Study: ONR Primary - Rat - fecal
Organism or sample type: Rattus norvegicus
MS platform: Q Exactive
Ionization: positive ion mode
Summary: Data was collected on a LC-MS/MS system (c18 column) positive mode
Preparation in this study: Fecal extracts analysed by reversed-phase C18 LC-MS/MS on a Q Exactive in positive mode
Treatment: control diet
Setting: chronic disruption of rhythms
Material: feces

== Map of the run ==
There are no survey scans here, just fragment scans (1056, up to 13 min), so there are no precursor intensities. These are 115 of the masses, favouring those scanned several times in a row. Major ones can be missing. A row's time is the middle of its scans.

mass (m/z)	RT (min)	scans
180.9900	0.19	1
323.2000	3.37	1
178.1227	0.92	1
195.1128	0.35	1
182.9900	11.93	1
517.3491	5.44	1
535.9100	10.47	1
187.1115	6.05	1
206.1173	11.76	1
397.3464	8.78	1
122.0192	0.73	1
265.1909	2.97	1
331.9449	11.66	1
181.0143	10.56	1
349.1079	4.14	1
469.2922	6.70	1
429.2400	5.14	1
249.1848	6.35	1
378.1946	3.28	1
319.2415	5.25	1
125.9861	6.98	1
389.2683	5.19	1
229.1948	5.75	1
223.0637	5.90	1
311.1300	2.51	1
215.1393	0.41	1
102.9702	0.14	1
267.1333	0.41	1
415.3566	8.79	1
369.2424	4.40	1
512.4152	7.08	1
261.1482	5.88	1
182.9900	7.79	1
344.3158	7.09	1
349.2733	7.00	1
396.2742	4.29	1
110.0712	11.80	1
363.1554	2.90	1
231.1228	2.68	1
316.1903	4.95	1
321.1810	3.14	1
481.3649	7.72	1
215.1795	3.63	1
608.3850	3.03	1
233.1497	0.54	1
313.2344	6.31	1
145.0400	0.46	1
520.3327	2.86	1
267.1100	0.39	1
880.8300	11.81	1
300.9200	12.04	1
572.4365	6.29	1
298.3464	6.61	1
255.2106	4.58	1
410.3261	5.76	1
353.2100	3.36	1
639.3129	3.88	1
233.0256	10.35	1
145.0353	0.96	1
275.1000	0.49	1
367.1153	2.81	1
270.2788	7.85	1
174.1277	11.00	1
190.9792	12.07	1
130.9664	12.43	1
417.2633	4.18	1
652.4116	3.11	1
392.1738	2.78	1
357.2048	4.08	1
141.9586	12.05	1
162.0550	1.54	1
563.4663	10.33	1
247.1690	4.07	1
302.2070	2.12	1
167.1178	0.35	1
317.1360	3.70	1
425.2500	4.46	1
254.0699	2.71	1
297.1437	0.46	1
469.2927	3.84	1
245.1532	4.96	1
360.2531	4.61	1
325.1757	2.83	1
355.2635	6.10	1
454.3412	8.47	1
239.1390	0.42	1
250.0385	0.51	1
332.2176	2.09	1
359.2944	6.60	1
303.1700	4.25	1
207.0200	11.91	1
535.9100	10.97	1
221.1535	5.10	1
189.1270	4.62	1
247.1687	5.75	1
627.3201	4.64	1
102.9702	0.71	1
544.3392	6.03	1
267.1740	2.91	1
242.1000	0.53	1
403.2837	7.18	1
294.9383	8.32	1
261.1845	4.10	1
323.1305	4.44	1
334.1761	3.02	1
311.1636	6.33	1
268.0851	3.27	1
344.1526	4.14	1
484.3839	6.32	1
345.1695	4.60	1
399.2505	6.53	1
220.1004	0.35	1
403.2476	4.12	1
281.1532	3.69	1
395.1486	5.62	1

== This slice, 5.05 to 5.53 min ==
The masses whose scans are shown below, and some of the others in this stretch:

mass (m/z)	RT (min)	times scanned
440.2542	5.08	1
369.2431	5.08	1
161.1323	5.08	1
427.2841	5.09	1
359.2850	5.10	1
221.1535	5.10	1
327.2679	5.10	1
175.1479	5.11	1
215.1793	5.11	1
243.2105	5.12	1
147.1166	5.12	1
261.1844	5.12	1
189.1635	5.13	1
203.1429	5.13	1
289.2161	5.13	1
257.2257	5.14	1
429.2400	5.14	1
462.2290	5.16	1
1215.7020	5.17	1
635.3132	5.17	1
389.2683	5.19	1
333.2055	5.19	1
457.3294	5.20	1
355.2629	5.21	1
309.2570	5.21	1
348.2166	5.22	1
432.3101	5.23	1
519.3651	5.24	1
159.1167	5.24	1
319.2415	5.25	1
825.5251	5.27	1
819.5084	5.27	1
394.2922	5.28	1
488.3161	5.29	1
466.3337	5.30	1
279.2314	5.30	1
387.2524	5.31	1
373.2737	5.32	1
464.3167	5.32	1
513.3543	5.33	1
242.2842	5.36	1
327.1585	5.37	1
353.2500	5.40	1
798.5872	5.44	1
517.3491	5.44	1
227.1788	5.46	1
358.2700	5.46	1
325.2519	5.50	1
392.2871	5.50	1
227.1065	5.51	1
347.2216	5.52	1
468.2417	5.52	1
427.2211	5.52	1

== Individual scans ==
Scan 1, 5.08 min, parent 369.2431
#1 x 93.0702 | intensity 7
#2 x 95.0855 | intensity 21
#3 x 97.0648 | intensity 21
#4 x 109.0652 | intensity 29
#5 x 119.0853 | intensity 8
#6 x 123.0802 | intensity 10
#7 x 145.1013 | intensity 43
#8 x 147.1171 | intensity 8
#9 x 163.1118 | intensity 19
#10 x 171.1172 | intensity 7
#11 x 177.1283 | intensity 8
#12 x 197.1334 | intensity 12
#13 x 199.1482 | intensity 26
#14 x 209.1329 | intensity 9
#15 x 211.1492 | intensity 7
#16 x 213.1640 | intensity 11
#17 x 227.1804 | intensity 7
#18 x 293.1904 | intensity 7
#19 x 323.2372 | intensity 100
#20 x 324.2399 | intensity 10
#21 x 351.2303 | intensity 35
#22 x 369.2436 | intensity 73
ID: Ion formula C24H33O3+; adduct and structure open. Estimated probability 1.00. Class: Steroids and steroid derivatives.
Possible structures for C24H34O4 [M+H-H2O]+ (probability): 0.17 3,12-Dioxochol-4-en-24-oic Acid, CC(CCC(=O)O)C1CCC2C3CCC4=CC(=O)CCC4(C)C3CC(=O)C12C | 0.83 other

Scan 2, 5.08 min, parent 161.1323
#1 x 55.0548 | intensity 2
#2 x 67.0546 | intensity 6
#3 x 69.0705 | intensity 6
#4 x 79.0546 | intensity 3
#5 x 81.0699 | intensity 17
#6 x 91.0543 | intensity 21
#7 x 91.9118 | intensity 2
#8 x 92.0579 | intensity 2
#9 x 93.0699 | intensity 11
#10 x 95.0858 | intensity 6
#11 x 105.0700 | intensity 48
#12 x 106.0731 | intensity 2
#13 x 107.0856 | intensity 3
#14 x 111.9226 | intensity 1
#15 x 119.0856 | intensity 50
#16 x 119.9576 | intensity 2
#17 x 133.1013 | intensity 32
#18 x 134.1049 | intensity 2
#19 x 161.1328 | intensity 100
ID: Ion formula C12H17+; adduct and structure open. Estimated probability 0.99.

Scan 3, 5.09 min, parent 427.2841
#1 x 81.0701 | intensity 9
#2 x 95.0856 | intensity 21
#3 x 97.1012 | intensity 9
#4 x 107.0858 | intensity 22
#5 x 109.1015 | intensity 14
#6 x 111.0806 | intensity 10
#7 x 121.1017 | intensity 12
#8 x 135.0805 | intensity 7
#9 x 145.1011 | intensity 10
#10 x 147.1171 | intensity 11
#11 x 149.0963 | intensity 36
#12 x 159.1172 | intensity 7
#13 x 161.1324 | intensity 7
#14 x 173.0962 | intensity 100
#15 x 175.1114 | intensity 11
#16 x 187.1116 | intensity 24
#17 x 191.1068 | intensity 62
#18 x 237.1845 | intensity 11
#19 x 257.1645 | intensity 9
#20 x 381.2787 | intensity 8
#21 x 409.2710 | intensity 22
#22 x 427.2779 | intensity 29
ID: Ion formula C27H39O4+; adduct and structure open. Estimated probability 0.99. Class: Steroids and steroid derivatives.

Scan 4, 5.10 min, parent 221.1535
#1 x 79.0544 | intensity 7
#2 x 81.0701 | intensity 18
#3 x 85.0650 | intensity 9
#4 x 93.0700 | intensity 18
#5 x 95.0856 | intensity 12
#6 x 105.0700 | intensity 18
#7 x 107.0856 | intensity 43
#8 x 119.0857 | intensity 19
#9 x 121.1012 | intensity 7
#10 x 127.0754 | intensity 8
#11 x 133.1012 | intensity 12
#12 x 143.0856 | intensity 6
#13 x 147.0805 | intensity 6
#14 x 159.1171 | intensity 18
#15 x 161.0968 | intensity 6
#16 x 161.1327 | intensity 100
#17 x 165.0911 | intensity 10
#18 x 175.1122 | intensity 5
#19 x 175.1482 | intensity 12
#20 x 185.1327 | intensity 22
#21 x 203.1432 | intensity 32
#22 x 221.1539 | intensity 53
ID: Ion formula C14H21O2+; adduct and structure open. Estimated probability 1.00.

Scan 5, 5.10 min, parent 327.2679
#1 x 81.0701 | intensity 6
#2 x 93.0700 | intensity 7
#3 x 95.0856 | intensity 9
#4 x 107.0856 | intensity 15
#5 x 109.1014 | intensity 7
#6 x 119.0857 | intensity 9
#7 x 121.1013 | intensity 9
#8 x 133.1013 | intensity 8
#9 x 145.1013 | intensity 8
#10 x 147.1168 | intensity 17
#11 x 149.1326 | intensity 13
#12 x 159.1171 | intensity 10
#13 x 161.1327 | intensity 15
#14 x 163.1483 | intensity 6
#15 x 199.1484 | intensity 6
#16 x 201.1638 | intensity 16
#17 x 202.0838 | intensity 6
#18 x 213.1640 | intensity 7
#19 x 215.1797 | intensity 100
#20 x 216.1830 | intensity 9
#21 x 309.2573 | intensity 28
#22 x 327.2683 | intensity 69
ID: Ion formula C23H35O+; adduct and structure open. Estimated probability 1.00. Class: Steroids and steroid derivatives.
Possible structures for C23H34O [M+H]+ (probability): 0.07 C=C1C=CCC23CCC4C(CCC5CC(O)CCC54C)C2CCC13 | 0.06 C#CC(C)C1CCC2C3CC=C4CC(O)CCC4(C)C3CCC12C | 0.03 CC1CC(O)CC2CCC3=C4CCC5CCCCC5C4=CCC3C12 | 0.84 other

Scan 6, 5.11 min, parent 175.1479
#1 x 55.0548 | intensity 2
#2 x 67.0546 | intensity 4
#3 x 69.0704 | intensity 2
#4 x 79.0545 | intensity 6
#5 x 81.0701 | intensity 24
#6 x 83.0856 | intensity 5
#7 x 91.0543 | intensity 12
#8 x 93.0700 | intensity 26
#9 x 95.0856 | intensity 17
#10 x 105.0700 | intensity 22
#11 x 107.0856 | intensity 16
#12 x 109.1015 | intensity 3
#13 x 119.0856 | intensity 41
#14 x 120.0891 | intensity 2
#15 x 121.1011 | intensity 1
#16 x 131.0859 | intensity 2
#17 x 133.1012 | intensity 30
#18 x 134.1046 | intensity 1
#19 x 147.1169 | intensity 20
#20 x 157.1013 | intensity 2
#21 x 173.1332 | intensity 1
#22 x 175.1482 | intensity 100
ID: Ion formula C13H19+; adduct and structure open. Estimated probability 1.00.

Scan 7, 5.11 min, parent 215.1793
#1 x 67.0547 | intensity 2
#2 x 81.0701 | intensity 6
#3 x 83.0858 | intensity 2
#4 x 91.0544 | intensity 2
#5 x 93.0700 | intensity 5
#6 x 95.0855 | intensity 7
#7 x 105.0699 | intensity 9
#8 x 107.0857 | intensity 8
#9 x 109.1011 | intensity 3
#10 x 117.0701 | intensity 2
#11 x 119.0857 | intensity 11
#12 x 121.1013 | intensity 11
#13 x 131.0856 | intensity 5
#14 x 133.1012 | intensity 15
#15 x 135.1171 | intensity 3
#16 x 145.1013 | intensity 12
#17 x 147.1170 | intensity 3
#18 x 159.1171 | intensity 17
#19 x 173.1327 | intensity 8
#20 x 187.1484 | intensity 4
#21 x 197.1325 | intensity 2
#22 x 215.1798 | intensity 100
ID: Ion formula C16H23+; adduct and structure open. Estimated probability 1.00.

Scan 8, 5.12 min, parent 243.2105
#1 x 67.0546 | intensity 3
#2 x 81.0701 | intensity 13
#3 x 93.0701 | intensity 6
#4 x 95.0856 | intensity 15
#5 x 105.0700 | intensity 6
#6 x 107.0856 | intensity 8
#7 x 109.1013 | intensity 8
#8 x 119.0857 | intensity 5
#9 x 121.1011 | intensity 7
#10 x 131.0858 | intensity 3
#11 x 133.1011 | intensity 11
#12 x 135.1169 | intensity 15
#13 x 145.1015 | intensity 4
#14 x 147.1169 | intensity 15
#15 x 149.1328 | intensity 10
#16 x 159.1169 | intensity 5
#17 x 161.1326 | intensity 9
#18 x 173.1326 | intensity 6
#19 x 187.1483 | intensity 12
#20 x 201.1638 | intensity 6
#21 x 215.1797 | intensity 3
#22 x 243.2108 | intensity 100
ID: Ion formula C18H27+; adduct and structure open. Estimated probability 1.00.

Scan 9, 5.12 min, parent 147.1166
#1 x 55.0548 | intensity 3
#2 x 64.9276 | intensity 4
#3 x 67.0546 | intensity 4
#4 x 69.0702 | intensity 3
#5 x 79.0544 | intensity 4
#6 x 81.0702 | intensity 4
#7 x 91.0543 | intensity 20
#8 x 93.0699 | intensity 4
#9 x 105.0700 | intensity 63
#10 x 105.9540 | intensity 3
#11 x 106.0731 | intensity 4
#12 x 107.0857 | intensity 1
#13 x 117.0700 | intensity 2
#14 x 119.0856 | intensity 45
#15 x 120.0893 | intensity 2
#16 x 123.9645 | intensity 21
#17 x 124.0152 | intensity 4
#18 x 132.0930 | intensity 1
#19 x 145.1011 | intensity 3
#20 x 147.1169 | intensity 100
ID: Ion formula C11H15+; adduct and structure open. Estimated probability 1.00.

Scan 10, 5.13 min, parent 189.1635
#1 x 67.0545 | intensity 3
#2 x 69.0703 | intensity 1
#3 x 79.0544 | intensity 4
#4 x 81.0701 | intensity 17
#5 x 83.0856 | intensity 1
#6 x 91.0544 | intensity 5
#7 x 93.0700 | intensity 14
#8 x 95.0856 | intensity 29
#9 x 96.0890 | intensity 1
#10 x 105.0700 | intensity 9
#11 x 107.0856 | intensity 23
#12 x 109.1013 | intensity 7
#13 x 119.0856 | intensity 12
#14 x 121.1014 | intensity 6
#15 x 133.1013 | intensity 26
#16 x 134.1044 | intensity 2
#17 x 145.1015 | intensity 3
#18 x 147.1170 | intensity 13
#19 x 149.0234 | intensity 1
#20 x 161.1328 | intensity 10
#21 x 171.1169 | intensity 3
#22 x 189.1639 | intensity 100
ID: Ion formula C14H21+; adduct and structure open. Estimated probability 1.00.

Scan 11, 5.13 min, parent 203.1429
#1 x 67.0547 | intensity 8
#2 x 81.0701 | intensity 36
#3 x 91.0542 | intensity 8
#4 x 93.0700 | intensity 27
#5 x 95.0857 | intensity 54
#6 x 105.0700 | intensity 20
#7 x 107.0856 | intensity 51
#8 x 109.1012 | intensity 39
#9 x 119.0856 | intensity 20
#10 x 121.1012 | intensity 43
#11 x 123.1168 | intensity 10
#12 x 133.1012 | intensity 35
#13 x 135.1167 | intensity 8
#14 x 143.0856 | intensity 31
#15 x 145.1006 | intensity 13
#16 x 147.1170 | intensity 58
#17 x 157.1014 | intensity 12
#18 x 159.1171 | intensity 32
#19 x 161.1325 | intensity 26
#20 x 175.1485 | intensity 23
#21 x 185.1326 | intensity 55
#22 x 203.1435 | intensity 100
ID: Level 3: related to the [M+H-2H2O]+ ion of 5-hydroxyculmorin, CC1(C)C(O)CCC2(C)C3C(O)CC2(C)C(O)C31, with -CH4 (-16.0313 Da). (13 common, 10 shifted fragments) Ion formula C14H19O+. The scaffold is a hypothesis.

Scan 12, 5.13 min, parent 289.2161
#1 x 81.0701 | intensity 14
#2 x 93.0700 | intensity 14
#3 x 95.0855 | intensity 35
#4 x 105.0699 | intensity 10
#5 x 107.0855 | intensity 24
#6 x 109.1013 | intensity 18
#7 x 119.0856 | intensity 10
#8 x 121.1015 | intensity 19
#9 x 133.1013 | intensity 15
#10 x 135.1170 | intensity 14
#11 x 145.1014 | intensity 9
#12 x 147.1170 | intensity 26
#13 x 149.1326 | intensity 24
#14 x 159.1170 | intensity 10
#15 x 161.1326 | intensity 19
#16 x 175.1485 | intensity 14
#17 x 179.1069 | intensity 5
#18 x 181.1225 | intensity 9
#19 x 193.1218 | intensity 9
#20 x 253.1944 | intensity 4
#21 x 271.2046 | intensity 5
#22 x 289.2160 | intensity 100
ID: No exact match. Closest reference: FA 18:3;O ([M+H-H2O]+ 277.2162), shifted by +12.0000 (+C). 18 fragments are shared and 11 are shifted. That gives C19H29O2+. Treat the relationship as a lead only.

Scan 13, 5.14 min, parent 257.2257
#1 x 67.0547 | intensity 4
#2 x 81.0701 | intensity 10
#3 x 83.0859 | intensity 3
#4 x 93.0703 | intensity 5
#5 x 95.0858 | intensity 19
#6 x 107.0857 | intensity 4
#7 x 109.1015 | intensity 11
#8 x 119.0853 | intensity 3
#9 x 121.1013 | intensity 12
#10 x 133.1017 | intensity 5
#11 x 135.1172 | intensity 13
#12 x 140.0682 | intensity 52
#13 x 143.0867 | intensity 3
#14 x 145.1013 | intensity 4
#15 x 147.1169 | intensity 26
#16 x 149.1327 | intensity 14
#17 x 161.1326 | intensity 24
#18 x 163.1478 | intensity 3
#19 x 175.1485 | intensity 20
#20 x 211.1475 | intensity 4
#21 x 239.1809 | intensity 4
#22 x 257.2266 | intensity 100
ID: Ion formula C19H29+; adduct and structure open. Estimated probability 1.00.
Possible structures (probability): 0.08 Androstane-3,17-diol, CC12CCC3C(CCC4CC(O)CCC43C)C1CCC2O as [M+H-2H2O]+ | 0.08 CC12CCCC1C1CC=C3CC(O)CCC3(C)C1CC2 as [M+H-H2O]+ | 0.08 CC12CCCC=C1CCC1C2CCC2(C)C(O)CCC12 as [M+H-H2O]+ | 0.76 other

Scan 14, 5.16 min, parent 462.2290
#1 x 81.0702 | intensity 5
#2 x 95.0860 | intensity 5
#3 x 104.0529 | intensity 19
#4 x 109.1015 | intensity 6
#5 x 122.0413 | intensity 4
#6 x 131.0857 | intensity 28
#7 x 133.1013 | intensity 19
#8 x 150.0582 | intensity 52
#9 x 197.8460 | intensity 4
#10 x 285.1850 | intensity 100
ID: Small ions: 133.1013 C10H13+, 131.0857 C10H11+, 109.1015 C8H13+, 95.0860 C7H11+. Candidate ion formulas, none certain: C25H36NO5S+ 0.16. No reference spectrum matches.

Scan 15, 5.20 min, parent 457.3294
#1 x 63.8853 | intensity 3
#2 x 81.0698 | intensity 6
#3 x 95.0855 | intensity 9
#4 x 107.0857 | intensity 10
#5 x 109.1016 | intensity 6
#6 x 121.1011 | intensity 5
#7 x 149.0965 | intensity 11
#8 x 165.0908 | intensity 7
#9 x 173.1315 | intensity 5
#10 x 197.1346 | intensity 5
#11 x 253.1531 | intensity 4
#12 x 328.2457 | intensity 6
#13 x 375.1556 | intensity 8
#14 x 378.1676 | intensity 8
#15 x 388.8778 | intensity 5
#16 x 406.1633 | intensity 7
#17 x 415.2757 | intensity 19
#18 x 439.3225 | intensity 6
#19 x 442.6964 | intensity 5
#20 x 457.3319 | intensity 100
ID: Ion formula probably C29H45O4+. This scan alone may not settle the call.

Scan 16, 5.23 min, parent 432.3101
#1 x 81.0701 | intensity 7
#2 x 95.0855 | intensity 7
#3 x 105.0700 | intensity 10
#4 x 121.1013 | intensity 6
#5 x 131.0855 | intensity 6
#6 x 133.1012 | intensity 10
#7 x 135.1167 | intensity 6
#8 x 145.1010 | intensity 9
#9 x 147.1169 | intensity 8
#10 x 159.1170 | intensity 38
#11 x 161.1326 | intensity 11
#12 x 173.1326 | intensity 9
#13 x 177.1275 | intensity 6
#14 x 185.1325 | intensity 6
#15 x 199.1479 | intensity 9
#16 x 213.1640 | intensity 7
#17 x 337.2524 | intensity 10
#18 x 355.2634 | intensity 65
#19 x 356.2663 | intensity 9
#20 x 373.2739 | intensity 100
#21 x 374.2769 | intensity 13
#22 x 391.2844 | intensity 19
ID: Ion formula probably C26H42NO4+. This ion alone may not settle the call. Estimated probability 0.85.

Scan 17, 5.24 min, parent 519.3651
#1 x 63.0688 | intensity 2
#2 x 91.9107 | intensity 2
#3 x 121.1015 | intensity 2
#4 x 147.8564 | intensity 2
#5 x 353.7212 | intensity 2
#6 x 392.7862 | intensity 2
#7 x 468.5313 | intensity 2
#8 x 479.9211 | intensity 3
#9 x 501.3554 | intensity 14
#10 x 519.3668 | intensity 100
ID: Losses from the precursor: H2O to 501.3554. Ion formula probably C29H52NaO6+. Estimated probability 0.71.

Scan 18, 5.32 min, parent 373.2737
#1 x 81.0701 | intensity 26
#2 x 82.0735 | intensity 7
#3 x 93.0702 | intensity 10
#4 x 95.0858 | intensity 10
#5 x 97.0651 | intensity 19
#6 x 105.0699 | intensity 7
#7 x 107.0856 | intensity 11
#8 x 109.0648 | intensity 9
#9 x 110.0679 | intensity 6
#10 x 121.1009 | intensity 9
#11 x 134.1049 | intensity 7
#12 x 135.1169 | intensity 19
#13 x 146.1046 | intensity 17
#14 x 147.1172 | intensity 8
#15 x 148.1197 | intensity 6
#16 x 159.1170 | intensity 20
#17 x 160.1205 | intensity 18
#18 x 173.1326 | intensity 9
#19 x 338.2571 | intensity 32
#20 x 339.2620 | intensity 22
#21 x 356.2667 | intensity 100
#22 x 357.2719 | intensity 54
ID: Ion formula probably C24H37O3+. Much of the strong signal is not assigned to this ion.

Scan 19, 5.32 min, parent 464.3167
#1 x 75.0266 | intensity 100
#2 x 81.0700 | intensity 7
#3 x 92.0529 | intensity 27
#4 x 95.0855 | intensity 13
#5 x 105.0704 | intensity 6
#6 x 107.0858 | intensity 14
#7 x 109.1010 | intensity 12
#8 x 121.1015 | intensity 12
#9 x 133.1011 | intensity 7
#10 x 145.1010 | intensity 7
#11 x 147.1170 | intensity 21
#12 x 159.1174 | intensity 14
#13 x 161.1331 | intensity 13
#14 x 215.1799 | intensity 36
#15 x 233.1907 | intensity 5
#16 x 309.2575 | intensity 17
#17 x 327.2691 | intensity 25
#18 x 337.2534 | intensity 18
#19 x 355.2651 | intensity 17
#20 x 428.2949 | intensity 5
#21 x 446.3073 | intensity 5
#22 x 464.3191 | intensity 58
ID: Likely formula C27H45NO3S ([M+H]+, ion C27H46NO3S+). Estimated probability 0.70.
Possible structures for C27H45NO3S [M+H]+ (probability): 0.12 CSCCNC(=O)CCC(C)C1CCC2C3CCC4CC(O)CCC4(C)C3CC(=O)C12C (in silico) | 0.88 other

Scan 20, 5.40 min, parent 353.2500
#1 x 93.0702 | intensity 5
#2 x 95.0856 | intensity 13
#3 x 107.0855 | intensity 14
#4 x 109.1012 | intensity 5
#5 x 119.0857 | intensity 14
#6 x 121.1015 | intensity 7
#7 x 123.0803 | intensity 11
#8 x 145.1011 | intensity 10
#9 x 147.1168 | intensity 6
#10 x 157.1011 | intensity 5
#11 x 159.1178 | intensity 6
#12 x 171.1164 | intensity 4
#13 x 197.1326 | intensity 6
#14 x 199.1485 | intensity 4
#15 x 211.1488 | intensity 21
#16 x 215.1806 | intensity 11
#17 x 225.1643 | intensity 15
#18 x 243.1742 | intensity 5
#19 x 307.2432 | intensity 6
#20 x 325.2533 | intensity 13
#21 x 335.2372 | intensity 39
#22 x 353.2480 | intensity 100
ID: Small ions: 145.1011 C11H13+, 123.0803 C8H11O+, 119.0857 C9H11+, 107.0855 C8H11+, 95.0856 C7H11+. No formula scored well. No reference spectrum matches.

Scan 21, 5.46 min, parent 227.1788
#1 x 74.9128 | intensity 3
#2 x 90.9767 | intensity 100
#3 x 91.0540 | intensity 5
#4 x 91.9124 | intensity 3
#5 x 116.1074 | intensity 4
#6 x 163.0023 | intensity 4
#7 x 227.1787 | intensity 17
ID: Ion formula C17H23+; adduct and structure open. This scan alone may not settle the call. Much of the strong signal is not assigned to this ion.

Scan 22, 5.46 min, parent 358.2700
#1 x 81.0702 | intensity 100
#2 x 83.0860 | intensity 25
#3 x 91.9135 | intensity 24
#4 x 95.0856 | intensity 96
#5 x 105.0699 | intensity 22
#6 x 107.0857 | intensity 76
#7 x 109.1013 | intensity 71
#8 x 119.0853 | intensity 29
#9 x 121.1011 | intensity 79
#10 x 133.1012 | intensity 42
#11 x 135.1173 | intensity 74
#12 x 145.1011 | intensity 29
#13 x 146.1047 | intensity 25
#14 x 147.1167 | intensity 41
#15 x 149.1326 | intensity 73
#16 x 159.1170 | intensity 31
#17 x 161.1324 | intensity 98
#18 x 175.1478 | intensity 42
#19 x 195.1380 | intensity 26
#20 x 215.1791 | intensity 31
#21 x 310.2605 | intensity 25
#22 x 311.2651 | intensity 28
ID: Ion formula probably C18H36N3O4+. This spectrum alone may not be enough to confirm it. Estimated probability 0.53.

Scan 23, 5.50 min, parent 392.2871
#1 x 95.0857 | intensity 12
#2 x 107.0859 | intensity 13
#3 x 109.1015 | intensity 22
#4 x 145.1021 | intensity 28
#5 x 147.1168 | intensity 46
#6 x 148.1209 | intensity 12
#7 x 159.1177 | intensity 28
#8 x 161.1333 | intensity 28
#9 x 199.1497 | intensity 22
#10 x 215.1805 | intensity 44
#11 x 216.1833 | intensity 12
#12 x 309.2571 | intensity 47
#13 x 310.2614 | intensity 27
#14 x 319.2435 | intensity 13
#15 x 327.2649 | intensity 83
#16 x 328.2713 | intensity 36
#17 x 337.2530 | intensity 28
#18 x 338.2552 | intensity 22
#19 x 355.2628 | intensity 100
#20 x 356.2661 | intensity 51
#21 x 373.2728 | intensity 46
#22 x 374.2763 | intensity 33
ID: Losses from the precursor: H2O to 374.2763, 2 H2O to 356.2661, 3 H2O to 338.2552, CH2O2 + H2O to 328.2713. [M+H]+ of C24H38O4; probably 12-Ketolithocholic acid, CC(CCC(=O)O)C1CCC2C3CCC4CC(O)CCC4(C)C3CC(=O)C12C or a near isomer. Estimated probability 0.78. Class: Steroids and steroid derivatives. The selected precursor is its M+1 isotope peak.

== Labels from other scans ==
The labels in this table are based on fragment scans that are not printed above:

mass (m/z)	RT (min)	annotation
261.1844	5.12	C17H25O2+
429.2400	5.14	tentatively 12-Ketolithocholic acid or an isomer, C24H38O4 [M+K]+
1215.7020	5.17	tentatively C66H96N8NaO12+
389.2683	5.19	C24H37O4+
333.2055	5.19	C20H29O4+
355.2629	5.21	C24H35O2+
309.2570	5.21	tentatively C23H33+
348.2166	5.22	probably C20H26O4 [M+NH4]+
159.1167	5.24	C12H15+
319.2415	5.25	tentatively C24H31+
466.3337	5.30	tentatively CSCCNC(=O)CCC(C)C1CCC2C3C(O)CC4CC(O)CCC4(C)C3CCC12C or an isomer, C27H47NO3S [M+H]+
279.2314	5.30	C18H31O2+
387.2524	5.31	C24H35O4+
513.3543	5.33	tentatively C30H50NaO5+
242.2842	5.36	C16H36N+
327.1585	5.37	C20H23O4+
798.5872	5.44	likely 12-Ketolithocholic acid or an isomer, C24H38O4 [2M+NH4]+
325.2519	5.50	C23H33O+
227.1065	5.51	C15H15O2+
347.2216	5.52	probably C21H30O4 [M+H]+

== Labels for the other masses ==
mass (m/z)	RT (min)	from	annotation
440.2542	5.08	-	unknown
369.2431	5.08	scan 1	C24H33O3+
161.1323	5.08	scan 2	C12H17+
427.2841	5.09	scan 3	C27H39O4+
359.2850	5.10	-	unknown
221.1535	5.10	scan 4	C14H21O2+
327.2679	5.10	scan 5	C23H35O+
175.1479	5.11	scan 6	C13H19+
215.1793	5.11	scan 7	C16H23+
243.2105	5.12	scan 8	C18H27+
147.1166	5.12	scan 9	C11H15+
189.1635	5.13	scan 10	C14H21+
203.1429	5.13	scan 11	C14H19O+
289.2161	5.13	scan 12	C19H29O2+
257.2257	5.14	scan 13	C19H29+
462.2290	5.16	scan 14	unknown
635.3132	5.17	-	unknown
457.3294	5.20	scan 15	tentatively C29H45O4+
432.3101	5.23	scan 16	tentatively C26H42NO4+
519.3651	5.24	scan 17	tentatively C29H52NaO6+
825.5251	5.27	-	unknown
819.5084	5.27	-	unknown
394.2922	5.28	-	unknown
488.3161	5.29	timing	probably [M+Na]+ of the molecule that gives 466.3337 (C27H47NO3S)
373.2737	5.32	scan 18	tentatively C24H37O3+ (the spectrum may be mixed)
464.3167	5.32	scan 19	probably C27H45NO3S [M+H]+
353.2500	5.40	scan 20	unknown
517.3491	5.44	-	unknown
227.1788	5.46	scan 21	probably C17H23+ (the spectrum may be mixed)
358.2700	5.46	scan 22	tentatively C18H36N3O4+
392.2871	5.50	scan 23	perhaps an isotope peak of C24H39O4+
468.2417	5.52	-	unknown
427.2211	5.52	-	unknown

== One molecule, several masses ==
- At 5.30 min, 2 masses probably come from one molecule, tentatively CSCCNC(=O)CCC(C)C1CCC2C3C(O)CC4CC(O)CCC4(C)C3CCC12C or an isomer (C27H47NO3S): 466.3337 [M+H]+ and 488.3161 [M+Na]+.